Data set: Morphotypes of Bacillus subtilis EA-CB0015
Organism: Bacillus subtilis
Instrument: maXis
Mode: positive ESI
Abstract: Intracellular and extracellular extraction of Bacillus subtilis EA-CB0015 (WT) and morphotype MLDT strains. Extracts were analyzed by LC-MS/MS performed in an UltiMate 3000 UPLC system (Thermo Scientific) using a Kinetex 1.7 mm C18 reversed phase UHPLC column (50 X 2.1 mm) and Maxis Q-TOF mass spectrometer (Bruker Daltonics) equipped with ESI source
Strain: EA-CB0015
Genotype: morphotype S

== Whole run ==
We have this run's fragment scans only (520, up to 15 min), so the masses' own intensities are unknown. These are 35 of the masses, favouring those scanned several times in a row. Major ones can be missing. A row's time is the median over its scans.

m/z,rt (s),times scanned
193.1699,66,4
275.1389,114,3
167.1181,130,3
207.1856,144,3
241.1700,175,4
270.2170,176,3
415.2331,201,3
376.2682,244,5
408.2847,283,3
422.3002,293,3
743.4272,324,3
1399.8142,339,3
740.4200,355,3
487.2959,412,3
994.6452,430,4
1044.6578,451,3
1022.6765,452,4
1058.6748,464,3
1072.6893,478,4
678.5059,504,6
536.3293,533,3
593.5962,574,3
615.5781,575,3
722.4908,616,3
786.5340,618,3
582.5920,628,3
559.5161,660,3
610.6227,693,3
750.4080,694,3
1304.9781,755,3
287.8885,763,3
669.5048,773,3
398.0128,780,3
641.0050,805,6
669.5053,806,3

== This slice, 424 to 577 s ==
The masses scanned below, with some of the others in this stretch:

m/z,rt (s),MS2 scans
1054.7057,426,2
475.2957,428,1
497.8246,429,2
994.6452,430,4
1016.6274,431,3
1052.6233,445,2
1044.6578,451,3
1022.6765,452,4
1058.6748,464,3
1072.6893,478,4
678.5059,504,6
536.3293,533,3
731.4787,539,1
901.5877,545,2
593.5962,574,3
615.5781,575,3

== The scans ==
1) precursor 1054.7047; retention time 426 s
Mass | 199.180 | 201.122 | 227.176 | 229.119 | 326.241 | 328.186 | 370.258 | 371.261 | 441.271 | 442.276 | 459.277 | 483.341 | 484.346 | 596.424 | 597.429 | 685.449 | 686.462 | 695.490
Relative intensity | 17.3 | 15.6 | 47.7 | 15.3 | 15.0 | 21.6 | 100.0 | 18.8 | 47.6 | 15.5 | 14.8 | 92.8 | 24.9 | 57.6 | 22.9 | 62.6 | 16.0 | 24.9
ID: Likely formula C53H95N7O14 ([M+H]+, ion C53H96N7O14+). Confidence 0.98. Likely class: Carboxylic acids and derivatives.
Peak formulas, by exact mass:
- 227.176 C12H23N2O2+
- 326.241 C12H32N5O5+
Ranked candidates for C53H95N7O14 [M+H]+:
- Gageostatin B, CCC(C)CC(C)CCCCCC(O)CC(=O)NC(CCC(=O)O)C(=O)NC(CC(C)C)C(=O)NC(CC(C)C)C(=O)NC(C(=O)NC(CC(=O)O)C(=O)NC(CC(C)C)C(=O)NC(CC(C)C)C(=O)O)C(C)C (0.10)
- CCC(C)CCCCCCCCC(O)CC(=O)NC(CCC(=O)O)C(=O)NC(CC(C)C)C(=O)NC(CC(C)C)C(=O)NC(C(=O)NC(CC(=O)O)C(=O)NC(CC(C)C)C(=O)NC(CC(C)C)C(=O)O)C(C)C (0.09)
- CC(C)CCCCCCCCCC(O)CC(=O)NC(CCC(=O)O)C(=O)NC(CC(C)C)C(=O)NC(CC(C)C)C(=O)NC(C(=O)NC(CC(=O)O)C(=O)NC(CC(C)C)C(=O)NC(CC(C)C)C(=O)O)C(C)C (0.08)
- something else (0.73)

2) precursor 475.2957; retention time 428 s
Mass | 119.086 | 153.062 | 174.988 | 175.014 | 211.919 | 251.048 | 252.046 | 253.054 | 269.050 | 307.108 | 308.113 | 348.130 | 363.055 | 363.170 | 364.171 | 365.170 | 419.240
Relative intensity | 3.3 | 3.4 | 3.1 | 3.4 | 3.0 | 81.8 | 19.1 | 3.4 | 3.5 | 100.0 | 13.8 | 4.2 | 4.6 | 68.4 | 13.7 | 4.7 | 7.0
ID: Likely formula C28H43O4P ([M+H]+, ion C28H44O4P+). Confidence 0.89. Likely class: Organic phosphoric acids and derivatives.
Peak formulas, by exact mass:
- 307.108 C16H20O4P+ loss of C12H24
- 363.170 C20H28O4P+ loss of C8H16

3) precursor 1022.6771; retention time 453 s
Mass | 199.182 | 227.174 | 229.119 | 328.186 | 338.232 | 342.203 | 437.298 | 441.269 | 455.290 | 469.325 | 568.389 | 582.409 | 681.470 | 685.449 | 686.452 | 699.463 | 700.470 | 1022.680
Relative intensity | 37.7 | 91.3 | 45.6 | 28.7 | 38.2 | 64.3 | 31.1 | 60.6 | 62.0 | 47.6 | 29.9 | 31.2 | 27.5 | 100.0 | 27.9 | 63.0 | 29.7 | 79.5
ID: [M+H]+ of C52H91N7O13: Surfactin B, CC(C)CCCCCCCCC1CC(=O)NC(CCC(=O)O)C(=O)NC(CC(C)C)C(=O)NC(CC(C)C)C(=O)NC(C(C)C)C(=O)NC(CC(=O)O)C(=O)NC(CC(C)C)C(=O)NC(CC(C)C)C(=O)O1, or an isomer much like it. Confidence 0.91. Likely class: Peptidomimetics.
Peak formulas, by exact mass:
- 199.182 C11H23N2O+
- 1022.680 precursor
Ranked candidates for C52H91N7O13 [M+H]+:
- Surfactin B, CC(C)CCCCCCCCC1CC(=O)NC(CCC(=O)O)C(=O)NC(CC(C)C)C(=O)NC(CC(C)C)C(=O)NC(C(C)C)C(=O)NC(CC(=O)O)C(=O)NC(CC(C)C)C(=O)NC(CC(C)C)C(=O)O1 (0.09)
- CCC(C)C1NC(=O)C(CC(C)C)NC(=O)C(CC(=O)O)NC(=O)C(C(C)C)NC(=O)C(CC(C)C)NC(=O)C(CC(C)C)NC(=O)C(CCC(=O)O)NC(=O)CC(CCCCCCCCC(C)C)OC1=O (0.07)
- CCC(C)CCCCCCCC1CC(=O)NC(CCC(=O)O)C(=O)NC(CC(C)C)C(=O)NC(CC(C)C)C(=O)NC(C(C)C)C(=O)NC(CC(=O)O)C(=O)NC(CC(C)C)C(=O)NC(CC(C)C)C(=O)O1 (0.05)
- something else (0.79)

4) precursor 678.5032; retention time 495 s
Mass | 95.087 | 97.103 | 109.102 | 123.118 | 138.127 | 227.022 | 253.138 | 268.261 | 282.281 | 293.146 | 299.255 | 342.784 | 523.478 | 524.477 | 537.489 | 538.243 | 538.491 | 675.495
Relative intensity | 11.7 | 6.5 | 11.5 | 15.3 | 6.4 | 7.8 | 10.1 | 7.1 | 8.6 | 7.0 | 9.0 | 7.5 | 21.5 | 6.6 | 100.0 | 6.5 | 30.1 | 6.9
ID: Lipid: PE 31:0 (C36H72NO8P, [M+H]+).
Peak formulas, by exact mass:
- 95.087 C7H11+
- 109.102 C8H13+
- 123.118 C9H15+
- 138.127 C9H16N+
- 282.281 C18H36NO+
- 523.478 C33H63O4+ loss of C3H10NO4P
- 537.489 C34H65O4+ loss of C2H8NO4P

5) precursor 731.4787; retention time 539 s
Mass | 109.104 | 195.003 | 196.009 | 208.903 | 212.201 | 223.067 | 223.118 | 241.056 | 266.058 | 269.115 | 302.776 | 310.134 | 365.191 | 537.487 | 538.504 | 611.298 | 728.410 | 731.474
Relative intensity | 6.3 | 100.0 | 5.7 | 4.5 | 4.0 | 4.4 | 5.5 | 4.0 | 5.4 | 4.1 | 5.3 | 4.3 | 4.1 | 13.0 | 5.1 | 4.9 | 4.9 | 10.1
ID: Likely formula C37H73O10P ([M+Na]+, ion C37H73NaO10P+). Confidence 0.75. Likely class: Glycerophospholipids.
Peak formulas, by exact mass:
- 195.003 C3H9NaO6P+
- 223.118 C9H19O6+

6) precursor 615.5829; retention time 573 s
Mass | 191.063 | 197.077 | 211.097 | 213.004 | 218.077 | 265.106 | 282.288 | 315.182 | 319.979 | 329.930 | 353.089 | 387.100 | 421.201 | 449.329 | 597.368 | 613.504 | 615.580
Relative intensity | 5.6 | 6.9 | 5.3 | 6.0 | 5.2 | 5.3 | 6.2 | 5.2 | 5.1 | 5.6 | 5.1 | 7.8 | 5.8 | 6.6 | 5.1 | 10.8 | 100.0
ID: The ion is C38H76N2NaO2+. Another ion of the same compound would help confirm this.

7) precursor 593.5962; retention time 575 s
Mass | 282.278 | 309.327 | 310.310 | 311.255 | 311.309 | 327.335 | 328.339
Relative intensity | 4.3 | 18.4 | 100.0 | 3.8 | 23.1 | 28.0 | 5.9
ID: Likely CCCCCCCCCCCCCCCCCC(=O)NCCNC(=O)CCCCCCCCCCCCCCCCC or a close isomer (C38H76N2O2, [M+H]+). Confidence 0.74. Likely class: Fatty Acyls.
Peak formulas, by exact mass:
- 282.278 C18H36NO+
- 309.327 C20H41N2+
- 310.310 C20H40NO+
- 311.309 C19H39N2O+
- 327.335 C20H43N2O+

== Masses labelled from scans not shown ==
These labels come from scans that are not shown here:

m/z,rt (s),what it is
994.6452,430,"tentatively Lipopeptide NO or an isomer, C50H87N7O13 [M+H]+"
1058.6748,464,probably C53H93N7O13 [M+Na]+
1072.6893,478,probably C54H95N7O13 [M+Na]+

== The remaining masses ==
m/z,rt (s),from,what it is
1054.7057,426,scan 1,probably C53H95N7O14 [M+H]+
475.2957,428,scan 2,probably C28H43O4P [M+H]+
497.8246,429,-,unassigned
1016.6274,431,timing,probably [M+Na]+ of the molecule that gives 994.6452 (tentatively Lipopeptide NO or an isomer)
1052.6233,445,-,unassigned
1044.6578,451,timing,probably [M+Na]+ of the molecule that gives 1022.6765 (Surfactin B or an isomer)
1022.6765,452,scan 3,"Surfactin B or an isomer, C52H91N7O13 [M+H]+"
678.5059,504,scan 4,"PE 31:0, C36H72NO8P [M+H]+"
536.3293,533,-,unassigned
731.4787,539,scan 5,probably C37H73O10P [M+Na]+
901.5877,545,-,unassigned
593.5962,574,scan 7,"likely CCCCCCCCCCCCCCCCCC(=O)NCCNC(=O)CCCCCCCCCCCCCCCCC or an isomer, C38H76N2O2 [M+H]+, usually a lab contaminant"
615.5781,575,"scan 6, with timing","probably [M+Na]+ of the molecule that gives 593.5962 (C38H76N2O2), usually a lab contaminant"

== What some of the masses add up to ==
- At 430 s, 2 masses probably come from one molecule, tentatively Lipopeptide NO or an isomer (C50H87N7O13): 994.6452 [M+H]+ and 1016.6274 [M+Na]+.
- At 452 s, 2 masses probably come from one molecule, Surfactin B or an isomer (C52H91N7O13): 1022.6765 [M+H]+ and 1044.6578 [M+Na]+.
- At 574 s, 2 masses probably come from one molecule, likely CCCCCCCCCCCCCCCCCC(=O)NCCNC(=O)CCCCCCCCCCCCCCCCC or an isomer (C38H76N2O2), usually a lab contaminant: 593.5962 [M+H]+ and 615.5781 [M+Na]+.